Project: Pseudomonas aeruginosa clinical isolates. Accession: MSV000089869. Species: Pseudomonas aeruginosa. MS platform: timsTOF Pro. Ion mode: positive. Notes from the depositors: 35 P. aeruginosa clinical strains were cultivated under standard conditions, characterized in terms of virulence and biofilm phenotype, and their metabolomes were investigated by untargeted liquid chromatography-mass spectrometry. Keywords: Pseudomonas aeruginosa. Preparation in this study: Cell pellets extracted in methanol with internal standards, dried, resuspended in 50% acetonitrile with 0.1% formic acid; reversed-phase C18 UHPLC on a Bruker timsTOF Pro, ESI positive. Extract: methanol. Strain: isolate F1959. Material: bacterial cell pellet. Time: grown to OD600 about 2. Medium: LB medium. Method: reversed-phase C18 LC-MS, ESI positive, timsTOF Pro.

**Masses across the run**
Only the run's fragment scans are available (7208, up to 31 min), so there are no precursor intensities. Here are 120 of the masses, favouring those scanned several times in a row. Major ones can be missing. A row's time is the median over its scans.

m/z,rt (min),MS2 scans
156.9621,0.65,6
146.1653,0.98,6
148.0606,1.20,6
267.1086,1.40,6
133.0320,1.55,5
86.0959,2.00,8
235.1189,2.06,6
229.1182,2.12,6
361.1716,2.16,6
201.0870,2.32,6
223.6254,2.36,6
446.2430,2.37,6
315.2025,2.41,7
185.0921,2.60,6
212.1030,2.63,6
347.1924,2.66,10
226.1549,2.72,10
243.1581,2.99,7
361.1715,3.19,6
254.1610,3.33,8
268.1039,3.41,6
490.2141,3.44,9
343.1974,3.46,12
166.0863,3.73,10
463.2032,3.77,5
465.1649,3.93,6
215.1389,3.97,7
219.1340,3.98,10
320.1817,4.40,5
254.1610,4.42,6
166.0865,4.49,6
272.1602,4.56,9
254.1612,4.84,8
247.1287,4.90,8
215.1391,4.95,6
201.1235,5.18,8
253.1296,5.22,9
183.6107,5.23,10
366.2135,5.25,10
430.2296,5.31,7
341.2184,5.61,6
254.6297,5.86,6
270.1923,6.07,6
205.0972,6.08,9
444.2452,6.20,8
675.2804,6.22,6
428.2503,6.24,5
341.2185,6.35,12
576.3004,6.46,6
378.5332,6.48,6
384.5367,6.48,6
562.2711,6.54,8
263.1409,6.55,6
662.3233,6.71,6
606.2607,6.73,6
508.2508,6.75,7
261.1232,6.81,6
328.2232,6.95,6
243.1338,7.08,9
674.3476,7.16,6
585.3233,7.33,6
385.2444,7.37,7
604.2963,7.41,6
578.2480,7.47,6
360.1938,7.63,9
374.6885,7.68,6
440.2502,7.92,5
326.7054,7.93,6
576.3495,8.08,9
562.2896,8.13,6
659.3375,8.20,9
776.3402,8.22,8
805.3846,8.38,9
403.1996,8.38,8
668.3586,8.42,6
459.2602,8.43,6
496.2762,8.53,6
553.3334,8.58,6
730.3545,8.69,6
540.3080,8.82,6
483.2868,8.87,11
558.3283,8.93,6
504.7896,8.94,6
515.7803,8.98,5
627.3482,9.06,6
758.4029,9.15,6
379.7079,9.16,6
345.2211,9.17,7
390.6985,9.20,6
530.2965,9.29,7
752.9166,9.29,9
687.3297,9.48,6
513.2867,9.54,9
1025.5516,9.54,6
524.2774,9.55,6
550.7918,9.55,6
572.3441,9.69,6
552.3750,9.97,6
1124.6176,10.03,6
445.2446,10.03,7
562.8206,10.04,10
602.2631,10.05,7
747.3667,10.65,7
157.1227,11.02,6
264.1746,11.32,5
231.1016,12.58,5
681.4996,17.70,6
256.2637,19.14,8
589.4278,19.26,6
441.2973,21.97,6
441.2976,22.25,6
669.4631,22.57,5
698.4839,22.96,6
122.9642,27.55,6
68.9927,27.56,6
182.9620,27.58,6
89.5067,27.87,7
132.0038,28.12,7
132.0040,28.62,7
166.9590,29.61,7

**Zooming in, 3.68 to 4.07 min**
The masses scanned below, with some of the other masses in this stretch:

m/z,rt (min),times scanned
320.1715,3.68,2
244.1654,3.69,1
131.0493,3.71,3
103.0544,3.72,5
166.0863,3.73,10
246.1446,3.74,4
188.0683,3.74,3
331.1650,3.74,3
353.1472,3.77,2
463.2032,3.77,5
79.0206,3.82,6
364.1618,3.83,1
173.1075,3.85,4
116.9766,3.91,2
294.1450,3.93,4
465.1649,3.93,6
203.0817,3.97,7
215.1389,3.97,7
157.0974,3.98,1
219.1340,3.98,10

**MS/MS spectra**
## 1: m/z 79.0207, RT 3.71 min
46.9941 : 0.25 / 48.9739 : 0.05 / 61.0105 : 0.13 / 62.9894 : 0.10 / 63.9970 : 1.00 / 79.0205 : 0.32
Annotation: [M+H]+ of C2H6OS, probably Dimethyl sulfoxide, C[S+](C)[O-]. Estimated probability 0.77.
Structure candidates for C2H6OS [M+H]+, most likely first: Dimethyl sulfoxide, C[S+](C)[O-] (0.77); something else (0.23)
Peaks: 79.0205 precursor; 62.9894 CH3OS+ loss of CH4; 61.0105 C2H5S+ loss of H2O; 48.9739 HOS+ loss of C2H6; 46.9941 CH3S+ loss of CH4O

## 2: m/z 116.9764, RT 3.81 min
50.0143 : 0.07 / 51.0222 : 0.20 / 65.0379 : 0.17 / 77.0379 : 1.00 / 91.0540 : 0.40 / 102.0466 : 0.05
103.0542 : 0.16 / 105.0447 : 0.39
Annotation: No formula scored well. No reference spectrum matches.

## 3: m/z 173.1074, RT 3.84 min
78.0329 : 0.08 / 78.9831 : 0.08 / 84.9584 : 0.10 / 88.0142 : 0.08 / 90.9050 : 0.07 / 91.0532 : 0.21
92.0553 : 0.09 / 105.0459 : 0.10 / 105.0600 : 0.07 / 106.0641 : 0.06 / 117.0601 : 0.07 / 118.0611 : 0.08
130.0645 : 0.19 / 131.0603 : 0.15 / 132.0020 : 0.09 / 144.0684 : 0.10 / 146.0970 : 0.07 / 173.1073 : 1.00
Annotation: Tentative composition C11H13N2+.

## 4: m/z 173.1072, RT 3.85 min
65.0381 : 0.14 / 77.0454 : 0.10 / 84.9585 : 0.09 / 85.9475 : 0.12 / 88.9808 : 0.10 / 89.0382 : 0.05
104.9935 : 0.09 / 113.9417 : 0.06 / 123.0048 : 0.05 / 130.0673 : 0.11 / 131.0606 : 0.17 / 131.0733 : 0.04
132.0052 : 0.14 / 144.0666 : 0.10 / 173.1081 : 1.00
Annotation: Tentative composition C11H13N2+.

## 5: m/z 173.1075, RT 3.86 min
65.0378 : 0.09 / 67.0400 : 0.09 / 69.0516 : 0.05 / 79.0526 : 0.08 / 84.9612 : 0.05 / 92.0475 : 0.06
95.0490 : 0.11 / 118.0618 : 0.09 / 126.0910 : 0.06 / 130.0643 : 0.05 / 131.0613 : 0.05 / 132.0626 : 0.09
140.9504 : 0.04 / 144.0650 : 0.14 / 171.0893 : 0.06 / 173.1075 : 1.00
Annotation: Tentative composition C11H13N2+.

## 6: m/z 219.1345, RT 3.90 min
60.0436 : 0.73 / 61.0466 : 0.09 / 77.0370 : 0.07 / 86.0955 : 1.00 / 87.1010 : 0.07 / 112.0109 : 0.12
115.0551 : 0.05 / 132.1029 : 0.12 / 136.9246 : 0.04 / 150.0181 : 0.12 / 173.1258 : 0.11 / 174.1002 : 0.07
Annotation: Ion formula C9H19N2O4+; adduct and structure open.

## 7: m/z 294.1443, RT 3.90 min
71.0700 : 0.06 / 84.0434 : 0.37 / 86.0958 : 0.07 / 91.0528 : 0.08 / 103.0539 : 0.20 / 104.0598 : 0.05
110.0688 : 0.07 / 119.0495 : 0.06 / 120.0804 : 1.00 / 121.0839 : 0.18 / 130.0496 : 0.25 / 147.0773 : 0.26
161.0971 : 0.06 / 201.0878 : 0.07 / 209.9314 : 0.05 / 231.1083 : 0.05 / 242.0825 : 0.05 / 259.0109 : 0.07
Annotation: [M+H]+ of C14H19N3O4; probably Phe-Gln, NC(=O)CCC(NC(=O)C(N)Cc1ccccc1)C(=O)O or a near isomer. Estimated probability 0.70.
Peaks: 201.0878 C8H13N2O4+ loss of C6H7N; 161.0971 C11H13O+; 147.0773 C5H11N2O3+; 130.0496 C5H8NO3+; 120.0804 C8H10N+; 119.0495 C8H7O+; 103.0539 C8H7+; 86.0958 C5H12N+

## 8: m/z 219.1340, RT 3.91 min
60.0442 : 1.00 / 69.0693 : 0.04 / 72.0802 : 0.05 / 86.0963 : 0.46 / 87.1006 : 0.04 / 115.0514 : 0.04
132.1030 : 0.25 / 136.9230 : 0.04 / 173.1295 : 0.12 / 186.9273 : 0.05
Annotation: Ion C9H19N2O4+, likely [M+H]+ of C9H18N2O4; structure open. A better scan would help confirm this. Estimated probability 0.89.
Structure candidates for C9H18N2O4 [M+H]+, most likely first: Serylleucine, CC(C)CC(NC(=O)C(N)CO)C(=O)O (0.31); CC(C)CC(NC(=O)C(O)CN)C(=O)O (0.08); something else (0.61)
Peaks: 173.1295 C8H17N2O2+ loss of CH2O2; 132.1030 C6H14NO2+ loss of C3H5NO2; 86.0963 C5H12N+; 72.0802 C4H10N+; 69.0693 C5H9+; 60.0442 C2H6NO+

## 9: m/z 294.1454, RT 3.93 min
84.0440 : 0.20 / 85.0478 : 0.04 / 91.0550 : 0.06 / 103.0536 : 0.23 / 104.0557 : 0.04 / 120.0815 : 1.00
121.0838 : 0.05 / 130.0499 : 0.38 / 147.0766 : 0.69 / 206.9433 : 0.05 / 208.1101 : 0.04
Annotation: [M+H]+ of C14H19N3O4; probably Phe-Gln, NC(=O)CCC(NC(=O)C(N)Cc1ccccc1)C(=O)O or a near isomer. Estimated probability 0.71.
Peaks: 147.0766 C5H11N2O3+; 130.0499 C5H8NO3+; 120.0815 C8H10N+; 103.0536 C8H7+; 91.0550 C7H7+; 84.0440 C4H6NO+

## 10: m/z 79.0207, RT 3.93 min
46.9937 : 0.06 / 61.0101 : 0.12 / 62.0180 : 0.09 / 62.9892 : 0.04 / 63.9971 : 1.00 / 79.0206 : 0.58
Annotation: [M+H]+ of C2H6OS, probably Dimethyl sulfoxide, C[S+](C)[O-]. Estimated probability 0.78.
Structure candidates for C2H6OS [M+H]+, most likely first: Dimethyl sulfoxide, C[S+](C)[O-] (0.78); something else (0.22)
Peaks: 79.0206 precursor; 62.9892 CH3OS+ loss of CH4; 61.0101 C2H5S+ loss of H2O

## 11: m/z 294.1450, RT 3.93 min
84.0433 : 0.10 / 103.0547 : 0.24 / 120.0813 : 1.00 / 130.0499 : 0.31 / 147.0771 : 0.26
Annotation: [M+H]+ of C14H19N3O4; probably Phe-Gln, NC(=O)CCC(NC(=O)C(N)Cc1ccccc1)C(=O)O or a near isomer. Estimated probability 0.71.
Peaks: 147.0771 C5H11N2O3+; 130.0499 C5H8NO3+; 120.0813 C8H10N+; 103.0547 C8H7+

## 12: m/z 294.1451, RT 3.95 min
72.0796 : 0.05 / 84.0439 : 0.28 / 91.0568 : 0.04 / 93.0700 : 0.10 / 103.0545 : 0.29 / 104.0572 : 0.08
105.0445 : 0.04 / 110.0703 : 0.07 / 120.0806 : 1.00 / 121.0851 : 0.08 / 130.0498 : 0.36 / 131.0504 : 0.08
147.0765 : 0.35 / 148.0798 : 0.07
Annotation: Level 3: C14H19N3O4 | [M+H]+ | Phe-Gln or isomer | NC(=O)CCC(NC(=O)C(N)Cc1ccccc1)C(=O)O.
Peaks: 147.0765 C5H11N2O3+; 130.0498 C5H8NO3+; 120.0806 C8H10N+; 84.0439 C4H6NO+

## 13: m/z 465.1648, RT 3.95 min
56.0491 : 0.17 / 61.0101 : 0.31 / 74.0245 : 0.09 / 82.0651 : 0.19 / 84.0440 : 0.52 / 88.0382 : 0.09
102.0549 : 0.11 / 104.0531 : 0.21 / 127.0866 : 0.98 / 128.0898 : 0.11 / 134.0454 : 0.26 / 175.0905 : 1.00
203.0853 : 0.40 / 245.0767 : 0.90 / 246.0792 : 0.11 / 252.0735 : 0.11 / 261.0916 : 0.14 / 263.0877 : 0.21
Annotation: Ion C17H29N4O9S+, likely [M+H]+ of C17H28N4O9S; structure open. Estimated probability 0.95.
Structure candidates for C17H28N4O9S [M+H]+, most likely first: CSCCC(NC(=O)C(C)N)C(=O)NC(CCC(=O)O)C(=O)NC(CC(=O)O)C(=O)O (in silico) (0.18); something else (0.82)
Peaks: 263.0877 C9H15N2O7+; 261.0916 C10H17N2O4S+; 252.0735 C11H12N2O5+•; 245.0767 C9H13N2O6+; 175.0905 C7H15N2OS+; 134.0454 C4H8NO4+; 127.0866 C6H11N2O+; 104.0531 C4H10NS+; 102.0549 C4H8NO2+; 84.0440 C4H6NO+; 82.0651 C5H8N+; 74.0245 C2H4NO2+; 61.0101 C2H5S+; 56.0491 C3H6N+

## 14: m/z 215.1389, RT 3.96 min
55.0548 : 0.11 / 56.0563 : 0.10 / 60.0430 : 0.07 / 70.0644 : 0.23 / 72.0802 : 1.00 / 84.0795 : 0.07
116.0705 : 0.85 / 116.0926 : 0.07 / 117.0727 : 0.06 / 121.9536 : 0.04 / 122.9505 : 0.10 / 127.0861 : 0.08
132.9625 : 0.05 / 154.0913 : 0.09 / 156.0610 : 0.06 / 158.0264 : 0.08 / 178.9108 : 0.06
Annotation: Ion C10H19N2O3+, likely [M+H]+ of C10H18N2O3; structure open. A better scan would help confirm this. Estimated probability 0.88.
Structure candidates for C10H18N2O3 [M+H]+, most likely first: Valylproline, CC(C)C(N)C(=O)N1CCCC1C(=O)O (0.28); something else (0.72)
Peaks: 127.0861 C6H11N2O+ loss of C4H8O2; 116.0705 C5H10NO2+ loss of C5H9NO; 72.0802 C4H10N+; 70.0644 C4H8N+; 55.0548 C4H7+

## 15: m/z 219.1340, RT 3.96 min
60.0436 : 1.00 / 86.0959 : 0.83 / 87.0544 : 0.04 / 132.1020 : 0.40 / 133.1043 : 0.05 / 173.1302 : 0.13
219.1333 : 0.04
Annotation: Ion C9H19N2O4+, likely [M+H]+ of C9H18N2O4; structure open. Estimated probability 0.89. Likely class: Carboxylic acids and derivatives. A better scan would help confirm this.
Structure candidates for C9H18N2O4 [M+H]+, most likely first: Serylleucine, CC(C)CC(NC(=O)C(N)CO)C(=O)O (0.31); CC(C)CC(NC(=O)C(O)CN)C(=O)O (0.08); something else (0.61)
Peaks: 219.1333 precursor; 132.1020 C6H14NO2+ loss of C3H5NO2; 86.0959 C5H12N+; 60.0436 C2H6NO+

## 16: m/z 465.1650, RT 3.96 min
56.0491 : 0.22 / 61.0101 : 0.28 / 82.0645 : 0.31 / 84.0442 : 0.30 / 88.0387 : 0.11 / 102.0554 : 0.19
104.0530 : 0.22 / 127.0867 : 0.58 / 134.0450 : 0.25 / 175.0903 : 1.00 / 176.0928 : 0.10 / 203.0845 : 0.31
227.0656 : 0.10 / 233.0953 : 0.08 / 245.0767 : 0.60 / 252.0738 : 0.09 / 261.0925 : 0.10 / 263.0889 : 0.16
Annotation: Ion C17H29N4O9S+, likely [M+H]+ of C17H28N4O9S; structure open. Estimated probability 0.98.
Structure candidates for C17H28N4O9S [M+H]+, most likely first: CSCCC(NC(=O)C(C)N)C(=O)NC(CCC(=O)O)C(=O)NC(CC(=O)O)C(=O)O (in silico) (0.17); something else (0.83)
Peaks: 263.0889 C9H15N2O7+; 261.0925 C6H17N2O9+; 245.0767 C9H13N2O6+; 227.0656 C9H11N2O5+; 203.0845 C8H15N2O2S+; 175.0903 C7H15N2OS+; 134.0450 C4H8NO4+; 127.0867 C6H11N2O+; 104.0530 C4H10NS+; 102.0554 C4H8NO2+; 88.0387 C3H6NO2+; 84.0442 C4H6NO+; 82.0645 C5H8N+; 61.0101 C2H5S+; 56.0491 C3H6N+

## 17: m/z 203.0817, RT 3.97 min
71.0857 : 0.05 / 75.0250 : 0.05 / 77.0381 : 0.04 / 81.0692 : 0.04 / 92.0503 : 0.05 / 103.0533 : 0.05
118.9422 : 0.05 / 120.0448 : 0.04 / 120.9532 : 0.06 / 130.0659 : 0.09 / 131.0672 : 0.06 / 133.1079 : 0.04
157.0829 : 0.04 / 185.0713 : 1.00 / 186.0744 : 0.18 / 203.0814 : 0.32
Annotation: Tentatively Vasicinone, O=c1c2ccccc2nc2n1CCC2O (C11H10N2O2, [M+H]+). A better scan would help confirm this. Estimated probability 0.57.
Structure candidates for C11H10N2O2 [M+H]+, most likely first: Vasicinone, O=c1c2ccccc2nc2n1CCC2O (0.57); something else (0.43)
Peaks: 203.0814 precursor; 185.0713 C11H9N2O+ loss of H2O; 130.0659 C9H8N+ loss of C2H3NO2; 120.0448 C7H6NO+ loss of C4H5NO; 92.0503 C6H6N+; 77.0381 C6H5+

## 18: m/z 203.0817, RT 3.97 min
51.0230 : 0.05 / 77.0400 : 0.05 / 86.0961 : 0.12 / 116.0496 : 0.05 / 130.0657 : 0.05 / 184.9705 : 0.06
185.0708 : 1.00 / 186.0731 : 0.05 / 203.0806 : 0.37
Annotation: [M+H]+ of C11H10N2O2, probably Vasicinone, O=c1c2ccccc2nc2n1CCC2O. A better scan would help confirm this. Estimated probability 0.83.
Structure candidates for C11H10N2O2 [M+H]+, most likely first: Vasicinone, O=c1c2ccccc2nc2n1CCC2O (0.83); something else (0.17)
Peaks: 203.0806 precursor; 185.0708 C11H9N2O+ loss of H2O; 130.0657 C9H8N+ loss of C2H3NO2; 116.0496 C8H6N+ loss of C3H5NO2; 51.0230 C4H3+

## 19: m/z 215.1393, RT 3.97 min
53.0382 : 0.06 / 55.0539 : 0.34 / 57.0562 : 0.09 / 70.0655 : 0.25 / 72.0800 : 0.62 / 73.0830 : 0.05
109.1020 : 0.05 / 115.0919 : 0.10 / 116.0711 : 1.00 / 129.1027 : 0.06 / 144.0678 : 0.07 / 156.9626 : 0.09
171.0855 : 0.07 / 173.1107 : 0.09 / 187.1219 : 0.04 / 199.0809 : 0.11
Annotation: Ion C10H19N2O3+, likely [M+H]+ of C10H18N2O3; structure open. Estimated probability 0.88. Likely class: Carboxylic acids and derivatives. A better scan would help confirm this.
Structure candidates for C10H18N2O3 [M+H]+, most likely first: Valylproline, CC(C)C(N)C(=O)N1CCCC1C(=O)O (0.28); something else (0.72)
Peaks: 129.1027 C6H13N2O+ loss of C4H6O2; 116.0711 C5H10NO2+ loss of C5H9NO; 109.1020 C8H13+; 72.0800 C4H10N+; 70.0655 C4H8N+; 55.0539 C4H7+; 53.0382 C4H5+

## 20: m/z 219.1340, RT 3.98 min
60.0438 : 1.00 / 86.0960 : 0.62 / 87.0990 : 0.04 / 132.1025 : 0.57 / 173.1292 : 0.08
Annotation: Neutral formula C9H18N2O4 ([M+H]+); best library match Serylleucine, SMILES CC(C)CC(NC(=O)C(N)CO)C(=O)O. Regioisomers cannot be ruled out by MS2.
Peaks: 173.1292 C8H17N2O2+ loss of CH2O2; 132.1025 C6H14NO2+ loss of C3H5NO2; 86.0960 C5H12N+; 60.0438 C2H6NO+

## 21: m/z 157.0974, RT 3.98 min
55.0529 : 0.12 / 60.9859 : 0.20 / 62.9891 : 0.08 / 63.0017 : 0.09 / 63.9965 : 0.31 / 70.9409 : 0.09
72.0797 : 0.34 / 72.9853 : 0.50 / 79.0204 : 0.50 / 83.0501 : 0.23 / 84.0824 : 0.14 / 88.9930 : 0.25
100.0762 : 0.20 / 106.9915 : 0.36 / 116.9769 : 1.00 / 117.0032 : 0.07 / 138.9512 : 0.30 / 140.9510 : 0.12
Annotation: Ion formula C7H13N2O2+; adduct and structure open. A better scan would help confirm this. Much of the strong signal is not assigned to this ion.

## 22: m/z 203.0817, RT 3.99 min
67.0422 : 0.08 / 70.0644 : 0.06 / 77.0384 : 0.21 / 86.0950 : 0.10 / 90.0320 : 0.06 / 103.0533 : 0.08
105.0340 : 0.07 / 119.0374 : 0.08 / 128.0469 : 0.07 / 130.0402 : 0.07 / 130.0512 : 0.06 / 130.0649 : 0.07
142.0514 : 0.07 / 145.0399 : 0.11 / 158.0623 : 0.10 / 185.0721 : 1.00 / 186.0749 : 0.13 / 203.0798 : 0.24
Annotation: Ion formula C11H11N2O2+; adduct and structure open.

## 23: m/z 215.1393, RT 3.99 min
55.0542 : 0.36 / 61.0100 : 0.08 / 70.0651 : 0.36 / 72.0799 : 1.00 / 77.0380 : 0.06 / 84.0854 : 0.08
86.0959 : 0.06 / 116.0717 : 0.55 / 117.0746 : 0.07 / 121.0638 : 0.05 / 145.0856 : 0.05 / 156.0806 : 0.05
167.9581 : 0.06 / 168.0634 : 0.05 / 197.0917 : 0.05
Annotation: Ion C10H19N2O3+, likely [M+H]+ of C10H18N2O3; structure open. A better scan would help confirm this. Estimated probability 0.88.
Structure candidates for C10H18N2O3 [M+H]+, most likely first: Valylproline, CC(C)C(N)C(=O)N1CCCC1C(=O)O (0.28); something else (0.72)
Peaks: 145.0856 C7H13O3+ loss of C3H6N2; 116.0717 C5H10NO2+ loss of C5H9NO; 86.0959 C5H12N+; 77.0380 C6H5+; 72.0799 C4H10N+; 70.0651 C4H8N+; 55.0542 C4H7+

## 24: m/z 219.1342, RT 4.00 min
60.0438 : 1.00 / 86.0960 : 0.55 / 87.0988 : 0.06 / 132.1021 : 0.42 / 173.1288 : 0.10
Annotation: [M+H]+ of Serylleucine (C9H18N2O4); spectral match. CC(C)CC(NC(=O)C(N)CO)C(=O)O Stereochemistry is not determined.
Peaks: 173.1288 C8H17N2O2+ loss of CH2O2; 132.1021 C6H14NO2+ loss of C3H5NO2; 86.0960 C5H12N+; 60.0438 C2H6NO+

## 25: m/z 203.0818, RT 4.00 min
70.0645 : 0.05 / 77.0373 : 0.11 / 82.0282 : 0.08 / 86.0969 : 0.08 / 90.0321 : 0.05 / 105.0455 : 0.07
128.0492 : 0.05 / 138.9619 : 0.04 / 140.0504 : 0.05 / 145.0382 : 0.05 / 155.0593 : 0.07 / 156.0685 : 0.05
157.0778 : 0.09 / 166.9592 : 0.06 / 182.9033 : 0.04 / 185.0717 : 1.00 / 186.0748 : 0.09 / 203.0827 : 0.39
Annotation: Tentatively Vasicinone, O=c1c2ccccc2nc2n1CCC2O (C11H10N2O2, [M+H]+). A better scan would help confirm this. Estimated probability 0.57.
Structure candidates for C11H10N2O2 [M+H]+, most likely first: Vasicinone, O=c1c2ccccc2nc2n1CCC2O (0.57); 3-methyl-2,3-dihydro-[1,2]oxazolo[3,2-b]quinazolin-9-one, CC1COn2c1nc1ccccc1c2=O (0.03); something else (0.40)
Peaks: 203.0827 precursor; 185.0717 C11H9N2O+ loss of H2O; 140.0504 C10H6N+ loss of CH5NO2; 128.0492 C9H6N+ loss of C2H5NO2; 105.0455 C6H5N2+ loss of C5H6O2; 82.0282 C4H4NO+

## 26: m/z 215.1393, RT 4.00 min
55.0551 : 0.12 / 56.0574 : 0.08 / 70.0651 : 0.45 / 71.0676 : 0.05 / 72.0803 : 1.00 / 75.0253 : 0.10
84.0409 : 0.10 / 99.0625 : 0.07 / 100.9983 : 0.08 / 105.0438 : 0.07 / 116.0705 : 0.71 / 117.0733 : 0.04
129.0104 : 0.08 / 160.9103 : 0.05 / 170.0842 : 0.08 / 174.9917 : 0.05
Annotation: Ion C10H19N2O3+, likely [M+H]+ of C10H18N2O3; structure open. A better scan would help confirm this. Estimated probability 0.88.
Structure candidates for C10H18N2O3 [M+H]+, most likely first: Valylproline, CC(C)C(N)C(=O)N1CCCC1C(=O)O (0.28); something else (0.72)
Peaks: 116.0705 C5H10NO2+ loss of C5H9NO; 105.0438 C6H5N2+; 100.9983 C2HN2O3+; 72.0803 C4H10N+; 70.0651 C4H8N+; 55.0551 C4H7+

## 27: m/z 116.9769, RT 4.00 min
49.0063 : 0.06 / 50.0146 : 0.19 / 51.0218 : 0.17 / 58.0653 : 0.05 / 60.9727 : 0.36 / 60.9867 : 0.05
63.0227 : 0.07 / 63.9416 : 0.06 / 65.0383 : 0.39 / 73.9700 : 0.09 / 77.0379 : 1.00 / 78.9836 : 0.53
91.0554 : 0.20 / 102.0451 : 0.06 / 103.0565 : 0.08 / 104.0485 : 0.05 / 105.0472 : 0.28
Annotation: Tentative composition C2H6KOS+. Another ion of the same compound would help confirm this. Much of the strong signal is not assigned to this ion.

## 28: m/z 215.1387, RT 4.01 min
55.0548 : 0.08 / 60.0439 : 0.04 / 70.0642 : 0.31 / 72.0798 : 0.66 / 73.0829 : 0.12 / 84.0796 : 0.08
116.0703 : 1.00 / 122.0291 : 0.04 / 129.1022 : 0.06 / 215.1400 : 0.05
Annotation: Ion C10H19N2O3+, likely [M+H]+ of C10H18N2O3; structure open. A better scan would help confirm this. Estimated probability 0.88.
Structure candidates for C10H18N2O3 [M+H]+, most likely first: Valylproline, CC(C)C(N)C(=O)N1CCCC1C(=O)O (0.28); something else (0.72)
Peaks: 215.1400 precursor; 129.1022 C6H13N2O+ loss of C4H6O2; 116.0703 C5H10NO2+ loss of C5H9NO; 70.0642 C4H8N+; 60.0439 C2H6NO+; 55.0548 C4H7+

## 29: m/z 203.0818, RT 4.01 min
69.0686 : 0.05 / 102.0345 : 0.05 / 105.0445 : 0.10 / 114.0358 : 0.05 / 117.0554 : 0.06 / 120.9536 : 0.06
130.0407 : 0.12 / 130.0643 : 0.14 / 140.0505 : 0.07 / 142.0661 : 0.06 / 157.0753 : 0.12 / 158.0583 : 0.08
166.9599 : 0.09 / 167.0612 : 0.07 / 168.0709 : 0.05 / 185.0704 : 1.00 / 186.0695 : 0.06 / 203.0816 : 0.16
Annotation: Tentatively Vasicinone, O=c1c2ccccc2nc2n1CCC2O (C11H10N2O2, [M+H]+). Estimated probability 0.61.
Structure candidates for C11H10N2O2 [M+H]+, most likely first: Vasicinone, O=c1c2ccccc2nc2n1CCC2O (0.61); something else (0.39)
Peaks: 203.0816 precursor; 185.0704 C11H9N2O+ loss of H2O; 167.0612 C11H7N2+ loss of 2 H2O; 157.0753 C10H9N2+ loss of CH2O2; 142.0661 C10H8N+ loss of CH3NO2; 140.0505 C10H6N+ loss of CH5NO2; 130.0643 C9H8N+ loss of C2H3NO2; 130.0407 C9H6O+•; 105.0445 C6H5N2+ loss of C5H6O2; 102.0345 C7H4N+

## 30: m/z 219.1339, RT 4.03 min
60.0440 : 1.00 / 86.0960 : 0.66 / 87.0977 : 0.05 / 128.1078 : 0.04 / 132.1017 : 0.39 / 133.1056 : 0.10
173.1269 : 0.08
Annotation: Level 2: Serylleucine | C9H18N2O4 | [M+H]+ | CC(C)CC(NC(=O)C(N)CO)C(=O)O Isomers are not excluded.
Peaks: 132.1017 C6H14NO2+ loss of C3H5NO2; 128.1078 C7H14NO+ loss of C2H5NO3; 86.0960 C5H12N+; 60.0440 C2H6NO+

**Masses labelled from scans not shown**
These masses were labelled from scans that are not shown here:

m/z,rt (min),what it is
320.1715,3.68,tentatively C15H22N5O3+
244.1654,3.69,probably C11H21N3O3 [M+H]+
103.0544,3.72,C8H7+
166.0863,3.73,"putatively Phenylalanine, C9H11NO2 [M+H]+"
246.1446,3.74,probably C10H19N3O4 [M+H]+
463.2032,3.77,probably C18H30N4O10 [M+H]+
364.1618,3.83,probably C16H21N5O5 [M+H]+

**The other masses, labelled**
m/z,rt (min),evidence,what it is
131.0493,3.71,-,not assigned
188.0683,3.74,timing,probably [M+Na]+ of the molecule that gives 166.0863 (putatively Phenylalanine)
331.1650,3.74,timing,probably [2M+H]+ of the molecule that gives 166.0863 (putatively Phenylalanine)
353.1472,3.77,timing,probably [2M+Na]+ of the molecule that gives 166.0863 (putatively Phenylalanine)
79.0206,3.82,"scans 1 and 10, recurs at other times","likely Dimethyl sulfoxide, C2H6OS [M+H]+, usually a lab contaminant (perhaps background, or a peak's tail)"
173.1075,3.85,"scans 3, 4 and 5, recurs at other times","tentatively C11H13N2+ (perhaps background, or a peak's tail)"
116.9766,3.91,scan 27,tentatively C2H6KOS+ (the spectrum may be mixed)
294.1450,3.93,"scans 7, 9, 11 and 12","likely Phe-Gln or an isomer, C14H19N3O4 [M+H]+"
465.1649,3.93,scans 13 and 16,probably C17H28N4O9S [M+H]+
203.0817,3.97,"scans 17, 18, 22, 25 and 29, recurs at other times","likely Vasicinone, C11H10N2O2 [M+H]+ (perhaps background, or a peak's tail)"
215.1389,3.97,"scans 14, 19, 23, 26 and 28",probably C10H18N2O3 [M+H]+
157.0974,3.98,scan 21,probably C7H13N2O2+ (the spectrum may be mixed)
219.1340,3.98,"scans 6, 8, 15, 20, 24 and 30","putatively Serylleucine or an isomer, C9H18N2O4 [M+H]+"

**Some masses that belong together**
- At 3.73 min, 4 masses probably come from one molecule, putatively Phenylalanine (C9H11NO2): 166.0863 [M+H]+, 188.0683 [M+Na]+, 331.1650 [2M+H]+ and 353.1472 [2M+Na]+.